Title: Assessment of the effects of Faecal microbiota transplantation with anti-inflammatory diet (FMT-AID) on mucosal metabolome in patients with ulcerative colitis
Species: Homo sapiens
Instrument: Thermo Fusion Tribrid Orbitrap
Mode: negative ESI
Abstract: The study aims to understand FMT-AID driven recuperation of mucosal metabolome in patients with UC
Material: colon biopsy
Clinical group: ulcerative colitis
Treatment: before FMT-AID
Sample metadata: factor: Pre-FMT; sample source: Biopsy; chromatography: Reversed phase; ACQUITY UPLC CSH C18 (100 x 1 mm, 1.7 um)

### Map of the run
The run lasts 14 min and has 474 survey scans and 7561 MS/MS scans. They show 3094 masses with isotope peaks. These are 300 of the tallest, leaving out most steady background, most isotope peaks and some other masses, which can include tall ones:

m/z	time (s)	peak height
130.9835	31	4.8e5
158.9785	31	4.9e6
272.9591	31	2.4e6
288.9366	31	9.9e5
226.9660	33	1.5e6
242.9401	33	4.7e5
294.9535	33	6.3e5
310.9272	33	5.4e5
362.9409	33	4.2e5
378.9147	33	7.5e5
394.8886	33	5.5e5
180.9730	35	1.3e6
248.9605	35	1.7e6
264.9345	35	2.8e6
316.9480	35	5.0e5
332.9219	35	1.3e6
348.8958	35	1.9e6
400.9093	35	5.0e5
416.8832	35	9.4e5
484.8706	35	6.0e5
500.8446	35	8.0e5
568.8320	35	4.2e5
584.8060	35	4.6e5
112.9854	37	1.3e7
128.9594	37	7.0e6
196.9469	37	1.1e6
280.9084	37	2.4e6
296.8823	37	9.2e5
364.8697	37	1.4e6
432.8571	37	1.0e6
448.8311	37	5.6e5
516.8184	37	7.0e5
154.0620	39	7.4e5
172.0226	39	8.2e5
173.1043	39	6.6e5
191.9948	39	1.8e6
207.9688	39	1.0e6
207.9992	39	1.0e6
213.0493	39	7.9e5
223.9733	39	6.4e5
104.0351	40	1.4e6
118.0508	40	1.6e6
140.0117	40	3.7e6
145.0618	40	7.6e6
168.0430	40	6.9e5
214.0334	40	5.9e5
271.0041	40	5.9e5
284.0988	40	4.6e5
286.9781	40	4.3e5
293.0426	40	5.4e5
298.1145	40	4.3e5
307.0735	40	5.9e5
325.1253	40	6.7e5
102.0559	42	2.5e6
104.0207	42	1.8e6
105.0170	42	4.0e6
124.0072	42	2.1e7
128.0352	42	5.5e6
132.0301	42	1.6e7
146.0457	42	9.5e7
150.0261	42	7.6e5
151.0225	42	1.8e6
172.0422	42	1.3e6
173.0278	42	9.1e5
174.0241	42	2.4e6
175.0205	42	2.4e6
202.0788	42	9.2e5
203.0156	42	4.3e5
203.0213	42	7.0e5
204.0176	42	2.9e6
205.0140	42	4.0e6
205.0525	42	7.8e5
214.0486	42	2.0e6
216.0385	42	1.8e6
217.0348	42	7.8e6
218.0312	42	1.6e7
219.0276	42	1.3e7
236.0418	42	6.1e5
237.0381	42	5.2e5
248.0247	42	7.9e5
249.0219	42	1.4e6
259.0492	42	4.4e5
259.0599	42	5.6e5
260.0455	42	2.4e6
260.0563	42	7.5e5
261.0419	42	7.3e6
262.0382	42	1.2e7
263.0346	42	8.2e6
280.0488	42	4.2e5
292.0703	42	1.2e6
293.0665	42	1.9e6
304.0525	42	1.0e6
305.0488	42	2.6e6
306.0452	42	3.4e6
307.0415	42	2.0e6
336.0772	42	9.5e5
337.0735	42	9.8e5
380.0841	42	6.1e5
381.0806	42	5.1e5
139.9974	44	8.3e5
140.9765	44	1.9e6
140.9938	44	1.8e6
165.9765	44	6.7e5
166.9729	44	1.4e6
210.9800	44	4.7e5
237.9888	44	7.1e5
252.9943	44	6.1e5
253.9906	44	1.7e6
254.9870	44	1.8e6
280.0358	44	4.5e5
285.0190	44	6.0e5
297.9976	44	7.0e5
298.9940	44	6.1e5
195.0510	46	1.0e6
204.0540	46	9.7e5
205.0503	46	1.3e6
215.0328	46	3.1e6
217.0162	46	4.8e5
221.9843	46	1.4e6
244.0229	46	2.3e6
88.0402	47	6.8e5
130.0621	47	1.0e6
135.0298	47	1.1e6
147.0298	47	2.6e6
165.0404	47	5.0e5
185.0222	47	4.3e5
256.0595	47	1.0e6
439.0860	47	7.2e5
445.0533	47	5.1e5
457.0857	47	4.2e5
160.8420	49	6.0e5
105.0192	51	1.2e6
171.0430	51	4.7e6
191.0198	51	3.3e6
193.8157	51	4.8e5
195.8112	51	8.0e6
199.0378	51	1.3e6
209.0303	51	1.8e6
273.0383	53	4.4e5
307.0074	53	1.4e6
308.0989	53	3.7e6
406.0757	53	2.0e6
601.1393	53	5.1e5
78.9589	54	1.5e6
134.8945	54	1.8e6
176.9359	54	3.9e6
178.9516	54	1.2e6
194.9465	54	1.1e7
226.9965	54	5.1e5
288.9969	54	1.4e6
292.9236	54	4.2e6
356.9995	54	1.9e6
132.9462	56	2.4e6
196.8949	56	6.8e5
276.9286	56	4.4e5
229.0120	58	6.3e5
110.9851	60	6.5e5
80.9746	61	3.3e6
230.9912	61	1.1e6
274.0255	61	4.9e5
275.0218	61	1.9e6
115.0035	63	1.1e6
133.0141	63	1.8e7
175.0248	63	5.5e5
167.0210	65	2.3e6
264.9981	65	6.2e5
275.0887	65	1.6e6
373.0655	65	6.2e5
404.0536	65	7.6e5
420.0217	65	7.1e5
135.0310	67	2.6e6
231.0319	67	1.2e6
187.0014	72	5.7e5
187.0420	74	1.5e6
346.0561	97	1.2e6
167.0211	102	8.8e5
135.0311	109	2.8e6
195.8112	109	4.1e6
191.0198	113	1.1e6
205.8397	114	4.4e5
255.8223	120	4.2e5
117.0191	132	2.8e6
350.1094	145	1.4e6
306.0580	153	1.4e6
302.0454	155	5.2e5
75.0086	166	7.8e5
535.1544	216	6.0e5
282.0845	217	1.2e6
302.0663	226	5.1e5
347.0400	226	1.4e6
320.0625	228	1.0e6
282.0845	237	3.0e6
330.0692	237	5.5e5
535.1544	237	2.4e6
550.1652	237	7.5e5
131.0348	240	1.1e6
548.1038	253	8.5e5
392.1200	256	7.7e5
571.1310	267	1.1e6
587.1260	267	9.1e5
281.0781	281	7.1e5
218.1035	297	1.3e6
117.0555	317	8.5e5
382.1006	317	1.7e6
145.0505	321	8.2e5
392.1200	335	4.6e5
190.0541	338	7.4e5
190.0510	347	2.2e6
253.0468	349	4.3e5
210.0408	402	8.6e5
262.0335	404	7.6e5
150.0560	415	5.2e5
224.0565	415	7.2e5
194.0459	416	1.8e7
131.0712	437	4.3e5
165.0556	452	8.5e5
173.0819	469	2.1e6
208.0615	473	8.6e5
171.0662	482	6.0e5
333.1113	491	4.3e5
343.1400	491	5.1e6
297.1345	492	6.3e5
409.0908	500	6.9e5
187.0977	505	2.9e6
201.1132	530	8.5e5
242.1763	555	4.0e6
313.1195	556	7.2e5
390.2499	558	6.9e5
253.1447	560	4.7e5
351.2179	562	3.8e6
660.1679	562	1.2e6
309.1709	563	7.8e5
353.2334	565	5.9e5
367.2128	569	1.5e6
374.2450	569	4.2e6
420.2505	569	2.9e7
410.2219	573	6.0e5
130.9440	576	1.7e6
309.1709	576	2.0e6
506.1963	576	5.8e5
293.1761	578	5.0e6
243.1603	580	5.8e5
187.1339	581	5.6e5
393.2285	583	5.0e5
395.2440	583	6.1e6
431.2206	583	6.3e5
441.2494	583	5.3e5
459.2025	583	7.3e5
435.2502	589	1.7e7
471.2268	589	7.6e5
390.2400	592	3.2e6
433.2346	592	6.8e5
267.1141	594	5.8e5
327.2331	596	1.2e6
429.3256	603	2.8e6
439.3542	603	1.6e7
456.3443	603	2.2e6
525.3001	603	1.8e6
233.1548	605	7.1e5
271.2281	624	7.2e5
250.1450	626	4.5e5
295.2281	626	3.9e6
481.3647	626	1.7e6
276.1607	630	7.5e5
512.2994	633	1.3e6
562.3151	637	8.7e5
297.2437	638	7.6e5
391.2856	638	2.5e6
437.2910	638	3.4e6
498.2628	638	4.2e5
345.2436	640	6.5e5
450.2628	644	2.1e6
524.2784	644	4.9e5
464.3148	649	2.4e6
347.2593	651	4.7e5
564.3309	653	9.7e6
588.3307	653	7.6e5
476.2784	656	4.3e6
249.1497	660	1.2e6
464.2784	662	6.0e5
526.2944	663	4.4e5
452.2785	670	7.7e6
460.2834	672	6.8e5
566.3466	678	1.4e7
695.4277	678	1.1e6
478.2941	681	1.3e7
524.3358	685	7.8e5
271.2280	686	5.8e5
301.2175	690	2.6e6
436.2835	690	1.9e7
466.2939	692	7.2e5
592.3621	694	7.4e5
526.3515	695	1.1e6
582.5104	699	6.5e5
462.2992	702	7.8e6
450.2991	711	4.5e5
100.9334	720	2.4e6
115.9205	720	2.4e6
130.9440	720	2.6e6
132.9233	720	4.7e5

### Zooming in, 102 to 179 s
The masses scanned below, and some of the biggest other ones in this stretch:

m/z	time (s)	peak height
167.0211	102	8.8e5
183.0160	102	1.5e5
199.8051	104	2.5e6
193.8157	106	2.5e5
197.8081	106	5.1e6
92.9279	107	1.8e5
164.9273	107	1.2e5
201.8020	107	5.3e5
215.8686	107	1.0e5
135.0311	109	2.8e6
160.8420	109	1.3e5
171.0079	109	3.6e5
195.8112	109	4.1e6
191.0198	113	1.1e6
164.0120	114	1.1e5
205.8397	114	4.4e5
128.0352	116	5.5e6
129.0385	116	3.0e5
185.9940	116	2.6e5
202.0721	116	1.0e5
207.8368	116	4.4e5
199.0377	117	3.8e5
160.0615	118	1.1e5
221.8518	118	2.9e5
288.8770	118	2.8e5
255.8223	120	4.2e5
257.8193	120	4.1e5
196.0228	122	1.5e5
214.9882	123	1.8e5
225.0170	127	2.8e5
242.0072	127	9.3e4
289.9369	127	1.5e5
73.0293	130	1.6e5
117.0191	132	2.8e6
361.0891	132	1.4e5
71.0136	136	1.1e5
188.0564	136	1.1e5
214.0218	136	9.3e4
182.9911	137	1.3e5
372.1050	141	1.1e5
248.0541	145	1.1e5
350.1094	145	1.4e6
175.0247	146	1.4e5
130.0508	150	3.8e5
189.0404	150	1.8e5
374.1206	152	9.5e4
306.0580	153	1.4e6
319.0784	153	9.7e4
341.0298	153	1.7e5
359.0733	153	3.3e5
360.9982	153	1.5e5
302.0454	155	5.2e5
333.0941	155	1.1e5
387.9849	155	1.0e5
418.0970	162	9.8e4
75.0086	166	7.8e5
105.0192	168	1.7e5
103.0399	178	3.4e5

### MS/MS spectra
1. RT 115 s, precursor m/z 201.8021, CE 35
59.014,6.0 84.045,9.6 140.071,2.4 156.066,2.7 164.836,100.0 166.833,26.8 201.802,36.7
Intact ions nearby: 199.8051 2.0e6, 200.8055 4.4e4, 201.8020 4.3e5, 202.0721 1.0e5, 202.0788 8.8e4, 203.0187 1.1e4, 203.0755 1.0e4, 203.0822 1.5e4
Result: Likely inorganic or metal-containing ion. This scan alone may not settle the call.

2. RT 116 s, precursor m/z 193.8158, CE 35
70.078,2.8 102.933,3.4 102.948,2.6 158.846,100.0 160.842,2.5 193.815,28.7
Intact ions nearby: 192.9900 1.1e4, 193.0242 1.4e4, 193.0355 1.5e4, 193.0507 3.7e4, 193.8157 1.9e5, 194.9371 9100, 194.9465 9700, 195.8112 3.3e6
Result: Likely inorganic or metal-containing ion. This scan alone may not settle the call.

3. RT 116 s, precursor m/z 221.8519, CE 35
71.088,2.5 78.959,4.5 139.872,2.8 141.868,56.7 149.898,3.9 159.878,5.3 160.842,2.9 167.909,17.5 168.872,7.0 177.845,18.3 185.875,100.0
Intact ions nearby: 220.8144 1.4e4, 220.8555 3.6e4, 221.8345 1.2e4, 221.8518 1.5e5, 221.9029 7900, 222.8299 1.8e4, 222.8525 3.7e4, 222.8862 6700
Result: Likely inorganic or metal-containing ion.

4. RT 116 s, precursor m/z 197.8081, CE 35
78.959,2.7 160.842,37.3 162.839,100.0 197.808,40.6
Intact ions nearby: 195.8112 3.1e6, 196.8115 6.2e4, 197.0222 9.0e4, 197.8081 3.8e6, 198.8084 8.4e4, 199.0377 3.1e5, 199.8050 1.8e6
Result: Likely inorganic or metal-containing ion. This scan alone may not settle the call.

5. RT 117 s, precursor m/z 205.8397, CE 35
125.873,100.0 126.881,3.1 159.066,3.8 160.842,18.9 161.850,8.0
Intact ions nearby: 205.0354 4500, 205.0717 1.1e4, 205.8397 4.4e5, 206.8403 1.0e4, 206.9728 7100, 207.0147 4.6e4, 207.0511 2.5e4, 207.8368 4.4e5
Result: Likely inorganic or metal-containing ion.

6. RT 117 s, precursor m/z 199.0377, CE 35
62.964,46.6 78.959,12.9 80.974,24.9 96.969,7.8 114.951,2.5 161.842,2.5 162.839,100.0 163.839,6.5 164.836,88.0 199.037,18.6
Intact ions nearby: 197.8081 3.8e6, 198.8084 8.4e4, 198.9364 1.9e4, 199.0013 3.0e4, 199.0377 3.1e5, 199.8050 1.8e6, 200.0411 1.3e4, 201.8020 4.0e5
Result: C5H12O6P-; most likely C5H13O6P as [M-H]-. No structure assigned. Much of the strong signal is not assigned to this ion.

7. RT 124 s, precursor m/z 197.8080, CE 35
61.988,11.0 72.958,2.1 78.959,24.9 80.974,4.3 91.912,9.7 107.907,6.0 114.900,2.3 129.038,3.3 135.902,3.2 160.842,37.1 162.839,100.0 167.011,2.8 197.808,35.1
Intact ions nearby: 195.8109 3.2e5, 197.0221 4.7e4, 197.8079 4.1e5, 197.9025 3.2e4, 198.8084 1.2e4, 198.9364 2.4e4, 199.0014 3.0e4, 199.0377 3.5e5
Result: Likely inorganic or metal-containing ion.

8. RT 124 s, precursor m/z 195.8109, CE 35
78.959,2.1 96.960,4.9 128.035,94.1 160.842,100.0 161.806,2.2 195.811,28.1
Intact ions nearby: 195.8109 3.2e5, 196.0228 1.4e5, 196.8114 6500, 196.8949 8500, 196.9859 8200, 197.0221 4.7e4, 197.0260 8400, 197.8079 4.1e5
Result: Likely inorganic or metal-containing ion.

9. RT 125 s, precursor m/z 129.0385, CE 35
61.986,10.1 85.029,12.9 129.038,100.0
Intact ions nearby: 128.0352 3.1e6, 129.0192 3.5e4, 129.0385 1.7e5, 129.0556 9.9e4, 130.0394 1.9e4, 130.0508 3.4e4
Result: Tentative composition C5H6NO3-. What was isolated is the M+1 isotope of that ion.

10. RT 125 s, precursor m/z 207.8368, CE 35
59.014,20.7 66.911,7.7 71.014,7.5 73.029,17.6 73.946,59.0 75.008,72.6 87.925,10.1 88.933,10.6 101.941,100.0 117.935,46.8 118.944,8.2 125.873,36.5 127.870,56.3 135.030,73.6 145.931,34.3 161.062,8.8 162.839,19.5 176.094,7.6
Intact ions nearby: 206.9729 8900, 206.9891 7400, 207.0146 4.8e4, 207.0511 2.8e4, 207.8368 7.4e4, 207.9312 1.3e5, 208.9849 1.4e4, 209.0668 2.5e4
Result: Likely inorganic or metal-containing ion. The spectrum may be mixed.

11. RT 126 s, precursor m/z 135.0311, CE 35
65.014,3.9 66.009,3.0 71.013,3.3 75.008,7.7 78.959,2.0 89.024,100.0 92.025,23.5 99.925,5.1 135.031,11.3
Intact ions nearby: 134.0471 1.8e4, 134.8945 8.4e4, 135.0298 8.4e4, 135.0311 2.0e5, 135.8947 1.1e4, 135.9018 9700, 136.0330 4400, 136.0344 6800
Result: The ion is C5H3N4O-.

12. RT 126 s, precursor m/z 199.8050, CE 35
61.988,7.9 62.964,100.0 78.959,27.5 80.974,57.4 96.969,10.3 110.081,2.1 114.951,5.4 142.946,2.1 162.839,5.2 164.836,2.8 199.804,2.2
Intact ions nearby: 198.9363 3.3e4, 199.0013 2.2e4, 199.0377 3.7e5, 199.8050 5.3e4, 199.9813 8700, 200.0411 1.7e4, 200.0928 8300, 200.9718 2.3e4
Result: Likely inorganic or metal-containing ion. The spectrum may be mixed.

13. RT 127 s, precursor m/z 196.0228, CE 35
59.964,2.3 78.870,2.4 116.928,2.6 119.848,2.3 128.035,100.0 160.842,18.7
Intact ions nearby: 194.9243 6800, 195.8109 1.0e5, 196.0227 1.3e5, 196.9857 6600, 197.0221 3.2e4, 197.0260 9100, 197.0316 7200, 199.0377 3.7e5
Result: C6H7NNaO5-; most likely C5H7NO3 as [M-H+HCOONa]-. No structure assigned. Another ion of the same compound would help confirm this.
Fragment ions: 128.035 C5H6NO3- loss of CHNaO2

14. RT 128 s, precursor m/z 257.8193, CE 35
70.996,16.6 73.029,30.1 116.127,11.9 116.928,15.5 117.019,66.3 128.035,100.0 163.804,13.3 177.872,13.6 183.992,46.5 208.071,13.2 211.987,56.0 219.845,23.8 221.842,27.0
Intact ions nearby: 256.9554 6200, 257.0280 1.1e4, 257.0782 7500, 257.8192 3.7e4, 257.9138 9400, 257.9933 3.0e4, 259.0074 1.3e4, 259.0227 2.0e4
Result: Likely inorganic or metal-containing ion. This scan alone may not settle the call. The spectrum may be mixed.

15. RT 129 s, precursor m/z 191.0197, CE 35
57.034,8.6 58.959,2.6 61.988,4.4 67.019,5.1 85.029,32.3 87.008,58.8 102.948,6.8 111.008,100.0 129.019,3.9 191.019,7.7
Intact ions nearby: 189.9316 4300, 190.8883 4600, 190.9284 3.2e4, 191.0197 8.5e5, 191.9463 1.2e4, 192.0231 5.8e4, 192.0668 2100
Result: Putatively Citric acid (C6H8O7, [M-H]-): O=C(O)C(O)(CC(=O)O)CC(=O)O. (Carboxylic acids and derivatives).
Fragment ions: 57.034 C3H5O- | 67.019 C4H3O- | 85.029 C4H5O2- | 87.008 C3H3O3- | 111.008 C5H3O3- loss of CH4O4 | 129.019 C5H5O4- loss of CH2O3 | 191.019 precursor

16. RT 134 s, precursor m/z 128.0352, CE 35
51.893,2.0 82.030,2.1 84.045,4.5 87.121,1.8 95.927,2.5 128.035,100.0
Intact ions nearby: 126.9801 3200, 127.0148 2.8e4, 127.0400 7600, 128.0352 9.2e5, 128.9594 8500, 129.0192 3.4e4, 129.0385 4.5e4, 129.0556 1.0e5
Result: Comes out with scan 13, and the two masses fit one molecule, C5H7NO3, as [M-H+HCOONa]- there and [M-H]- here. So this ion is probably C5H6NO3-.
Fragment ions: 82.030 C4H4NO- loss of CH2O2 | 84.045 C4H6NO- loss of CO2 | 128.035 precursor

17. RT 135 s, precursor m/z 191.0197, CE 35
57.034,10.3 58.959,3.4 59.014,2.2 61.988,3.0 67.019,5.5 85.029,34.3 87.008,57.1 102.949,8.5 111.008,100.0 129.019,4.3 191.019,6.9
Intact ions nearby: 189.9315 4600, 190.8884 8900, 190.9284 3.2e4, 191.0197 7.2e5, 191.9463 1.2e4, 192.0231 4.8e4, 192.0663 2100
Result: Level 2: Citric acid | C6H8O7 | [M-H]- | O=C(O)CC(O)(CC(=O)O)C(=O)O. Compound class: Organic acids and derivatives / Carboxylic acids and derivatives.
Fragment ions: 57.034 C3H5O- | 59.014 C2H3O2- acetate or sugar cross-ring ion | 67.019 C4H3O- | 85.029 C4H5O2- | 87.008 C3H3O3- | 111.008 C5H3O3- loss of CH4O4 | 129.019 C5H5O4- loss of CH2O3 | 191.019 precursor

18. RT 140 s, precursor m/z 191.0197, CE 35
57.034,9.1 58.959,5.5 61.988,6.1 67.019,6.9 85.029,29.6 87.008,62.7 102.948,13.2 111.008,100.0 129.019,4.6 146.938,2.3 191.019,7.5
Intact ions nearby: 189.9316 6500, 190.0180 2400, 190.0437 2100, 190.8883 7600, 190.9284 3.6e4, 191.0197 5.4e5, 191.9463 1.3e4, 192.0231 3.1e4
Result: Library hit: Citric acid; C6H8O7; [M-H]-; O=C(O)CC(O)(CC(=O)O)C(=O)O. Belongs to Organic acids and derivatives / Carboxylic acids and derivatives.
Fragment ions: 57.034 C3H5O- | 67.019 C4H3O- | 85.029 C4H5O2- | 87.008 C3H3O3- | 111.008 C5H3O3- loss of CH4O4 | 129.019 C5H5O4- loss of CH2O3 | 191.019 precursor

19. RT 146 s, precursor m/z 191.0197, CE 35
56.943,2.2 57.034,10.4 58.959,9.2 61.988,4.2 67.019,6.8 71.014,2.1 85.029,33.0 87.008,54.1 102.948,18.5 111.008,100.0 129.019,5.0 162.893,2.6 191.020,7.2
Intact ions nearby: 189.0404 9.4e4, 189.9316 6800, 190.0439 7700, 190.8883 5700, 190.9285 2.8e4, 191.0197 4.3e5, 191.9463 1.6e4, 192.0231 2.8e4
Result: [M-H]- of Citric acid (C6H8O7); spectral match. O=C(O)CC(O)(CC(=O)O)C(=O)O. (Organic acids and derivatives > Carboxylic acids and derivatives).
Fragment ions: 57.034 C3H5O- | 67.019 C4H3O- | 85.029 C4H5O2- | 87.008 C3H3O3- | 111.008 C5H3O3- loss of CH4O4 | 129.019 C5H5O4- loss of CH2O3 | 191.020 precursor

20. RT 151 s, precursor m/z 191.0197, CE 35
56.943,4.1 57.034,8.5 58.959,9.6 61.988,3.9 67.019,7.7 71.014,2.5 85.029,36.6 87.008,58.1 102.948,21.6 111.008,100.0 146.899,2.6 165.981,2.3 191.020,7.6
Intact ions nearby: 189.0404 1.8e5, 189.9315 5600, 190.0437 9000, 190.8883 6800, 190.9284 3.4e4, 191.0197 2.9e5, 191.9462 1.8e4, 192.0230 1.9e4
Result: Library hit: Citric acid; C6H8O7; [M-H]-; O=C(O)CC(O)(CC(=O)O)C(=O)O. Compound class: Organic acids and derivatives / Carboxylic acids and derivatives.
Fragment ions: 57.034 C3H5O- | 67.019 C4H3O- | 85.029 C4H5O2- | 87.008 C3H3O3- | 111.008 C5H3O3- loss of CH4O4 | 191.020 precursor

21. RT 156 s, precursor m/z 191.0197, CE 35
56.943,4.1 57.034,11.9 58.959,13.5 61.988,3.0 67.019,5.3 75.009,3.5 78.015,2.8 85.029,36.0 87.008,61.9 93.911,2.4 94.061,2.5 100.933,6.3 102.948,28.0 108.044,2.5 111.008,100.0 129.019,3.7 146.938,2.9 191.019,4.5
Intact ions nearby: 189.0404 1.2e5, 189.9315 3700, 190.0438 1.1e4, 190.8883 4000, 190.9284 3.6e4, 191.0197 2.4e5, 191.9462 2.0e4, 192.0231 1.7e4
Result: [M-H]- of Citric acid (C6H8O7); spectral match. O=C(O)CC(O)(CC(=O)O)C(=O)O. Belongs to Carboxylic acids and derivatives.
Fragment ions: 57.034 C3H5O- | 67.019 C4H3O- | 85.029 C4H5O2- | 87.008 C3H3O3- | 111.008 C5H3O3- loss of CH4O4 | 129.019 C5H5O4- loss of CH2O3 | 191.019 precursor

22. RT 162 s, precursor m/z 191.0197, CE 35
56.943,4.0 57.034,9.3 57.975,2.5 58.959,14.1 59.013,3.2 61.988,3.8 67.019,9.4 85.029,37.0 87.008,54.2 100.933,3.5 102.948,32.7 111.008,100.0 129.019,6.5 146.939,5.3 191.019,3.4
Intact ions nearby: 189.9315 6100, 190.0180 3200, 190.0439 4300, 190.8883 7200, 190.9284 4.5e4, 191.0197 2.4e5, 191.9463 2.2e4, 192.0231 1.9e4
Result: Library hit: Citric acid; C6H8O7; [M-H]-; O=C(O)CC(O)(CC(=O)O)C(=O)O. Regioisomers cannot be ruled out by MS2. Class: Organic acids and derivatives > Carboxylic acids and derivatives.
Fragment ions: 57.034 C3H5O- | 59.013 C2H3O2- acetate or sugar cross-ring ion | 67.019 C4H3O- | 85.029 C4H5O2- | 87.008 C3H3O3- | 111.008 C5H3O3- loss of CH4O4 | 129.019 C5H5O4- loss of CH2O3 | 191.019 precursor

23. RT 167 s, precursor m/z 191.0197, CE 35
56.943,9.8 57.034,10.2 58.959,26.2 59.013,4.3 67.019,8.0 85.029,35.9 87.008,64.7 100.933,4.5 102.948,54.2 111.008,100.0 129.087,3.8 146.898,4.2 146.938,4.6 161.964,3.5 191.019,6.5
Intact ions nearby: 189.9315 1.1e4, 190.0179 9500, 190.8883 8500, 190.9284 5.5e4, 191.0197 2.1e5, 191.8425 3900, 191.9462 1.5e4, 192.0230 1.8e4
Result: [M-H]- of Citric acid (C6H8O7); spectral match. C(=O)(O)C(O)(CC(=O)O)CC(=O)O. (Organic acids and derivatives / Carboxylic acids and derivatives).
Fragment ions: 57.034 C3H5O- | 59.013 C2H3O2- acetate or sugar cross-ring ion | 67.019 C4H3O- | 85.029 C4H5O2- | 87.008 C3H3O3- | 111.008 C5H3O3- loss of CH4O4 | 191.019 precursor

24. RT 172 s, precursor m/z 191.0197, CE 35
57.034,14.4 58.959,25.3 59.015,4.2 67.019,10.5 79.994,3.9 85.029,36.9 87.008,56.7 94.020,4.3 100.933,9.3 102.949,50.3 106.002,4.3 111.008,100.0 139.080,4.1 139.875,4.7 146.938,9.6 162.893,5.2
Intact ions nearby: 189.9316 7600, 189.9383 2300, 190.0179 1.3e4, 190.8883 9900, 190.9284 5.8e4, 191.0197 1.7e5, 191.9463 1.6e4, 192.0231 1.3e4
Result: The ion is C6H7O7-. Likely class: Carboxylic acids and derivatives.
Fragment ions: 57.034 C3H5O- | 67.019 C4H3O- | 85.029 C4H5O2- | 87.008 C3H3O3- | 111.008 C5H3O3- loss of CH4O4

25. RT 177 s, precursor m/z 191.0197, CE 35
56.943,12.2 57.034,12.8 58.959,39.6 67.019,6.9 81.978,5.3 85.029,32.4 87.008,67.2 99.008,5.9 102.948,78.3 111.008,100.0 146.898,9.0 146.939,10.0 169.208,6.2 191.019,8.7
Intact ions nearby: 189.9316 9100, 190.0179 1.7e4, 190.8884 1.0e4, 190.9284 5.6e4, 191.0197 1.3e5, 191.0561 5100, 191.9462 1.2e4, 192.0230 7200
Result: The ion is C6H7O7-. Likely class: Carboxylic acids and derivatives.
Fragment ions: 57.034 C3H5O- | 67.019 C4H3O- | 85.029 C4H5O2- | 87.008 C3H3O3- | 99.008 C4H3O3- loss of C2H4O4 | 111.008 C5H3O3- loss of CH4O4 | 191.019 precursor

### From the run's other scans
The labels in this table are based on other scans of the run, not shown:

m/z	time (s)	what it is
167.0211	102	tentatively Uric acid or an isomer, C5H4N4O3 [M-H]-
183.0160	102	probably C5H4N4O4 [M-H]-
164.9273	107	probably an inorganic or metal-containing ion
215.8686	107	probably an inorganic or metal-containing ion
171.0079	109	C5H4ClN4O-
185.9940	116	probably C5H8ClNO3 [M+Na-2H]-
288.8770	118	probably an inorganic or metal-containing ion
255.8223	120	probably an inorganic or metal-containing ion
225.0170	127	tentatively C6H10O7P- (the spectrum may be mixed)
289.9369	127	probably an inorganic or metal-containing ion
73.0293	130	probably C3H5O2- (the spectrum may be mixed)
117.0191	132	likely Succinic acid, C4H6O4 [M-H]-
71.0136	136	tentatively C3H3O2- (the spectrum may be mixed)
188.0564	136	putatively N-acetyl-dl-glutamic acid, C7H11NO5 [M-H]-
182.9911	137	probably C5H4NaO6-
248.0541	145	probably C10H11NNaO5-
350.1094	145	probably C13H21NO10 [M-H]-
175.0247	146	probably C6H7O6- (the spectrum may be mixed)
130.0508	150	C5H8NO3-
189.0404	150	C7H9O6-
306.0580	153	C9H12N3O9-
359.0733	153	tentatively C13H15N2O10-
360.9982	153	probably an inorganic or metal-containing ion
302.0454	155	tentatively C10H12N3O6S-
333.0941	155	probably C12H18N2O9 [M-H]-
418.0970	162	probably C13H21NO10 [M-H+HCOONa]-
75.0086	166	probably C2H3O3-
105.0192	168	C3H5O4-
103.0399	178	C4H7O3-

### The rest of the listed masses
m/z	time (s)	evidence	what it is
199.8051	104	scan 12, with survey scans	probably an isotope peak of 197.8081
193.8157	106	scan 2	probably an inorganic or metal-containing ion
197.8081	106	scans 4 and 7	probably an inorganic or metal-containing ion
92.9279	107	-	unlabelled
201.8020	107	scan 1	probably an inorganic or metal-containing ion
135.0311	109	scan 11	probably C5H3N4O-
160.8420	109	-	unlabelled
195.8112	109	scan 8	probably an inorganic or metal-containing ion
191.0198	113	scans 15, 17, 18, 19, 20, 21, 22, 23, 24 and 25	putatively Citric acid, C6H8O7 [M-H]-
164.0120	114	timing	probably [M-H]- of the molecule that gives 185.9940 (C5H8ClNO3)
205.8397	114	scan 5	probably an inorganic or metal-containing ion
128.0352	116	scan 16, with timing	probably [M-H]- of the molecule that gives 196.0228 (C5H7NO3)
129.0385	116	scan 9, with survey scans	probably an isotope peak of 128.0352
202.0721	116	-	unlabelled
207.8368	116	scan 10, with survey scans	probably an isotope peak of 205.8397
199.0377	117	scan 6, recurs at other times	probably C5H13O6P [M-H]- (the spectrum may be mixed) (perhaps background, or a peak's tail)
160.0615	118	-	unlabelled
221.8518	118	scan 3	probably an inorganic or metal-containing ion
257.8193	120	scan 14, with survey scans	probably an isotope peak of 255.8223
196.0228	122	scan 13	probably C5H7NO3 [M-H+HCOONa]-
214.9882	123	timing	probably [M+Cl]- of the molecule that gives 225.0170 (tentatively C5H9O5P)
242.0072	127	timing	probably [M+NO3]- of the molecule that gives 225.0170 (tentatively C5H9O5P)
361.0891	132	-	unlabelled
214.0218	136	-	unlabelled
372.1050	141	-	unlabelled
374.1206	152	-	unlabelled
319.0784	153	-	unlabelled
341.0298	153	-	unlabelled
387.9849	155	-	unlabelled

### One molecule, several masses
- At 116 s, 2 masses probably come from one molecule, C5H8ClNO3: 185.9940 [M+Na-2H]- and 164.0120 [M-H]-.
- At 122 s, 2 masses probably come from one molecule, C5H7NO3: 196.0228 [M-H+HCOONa]- and 128.0352 [M-H]-.
- At 127 s, 3 masses probably come from one molecule, C5H9O5P: 225.0170 [M+HCOO]-, 214.9882 [M+Cl]- and 242.0072 [M+NO3]-.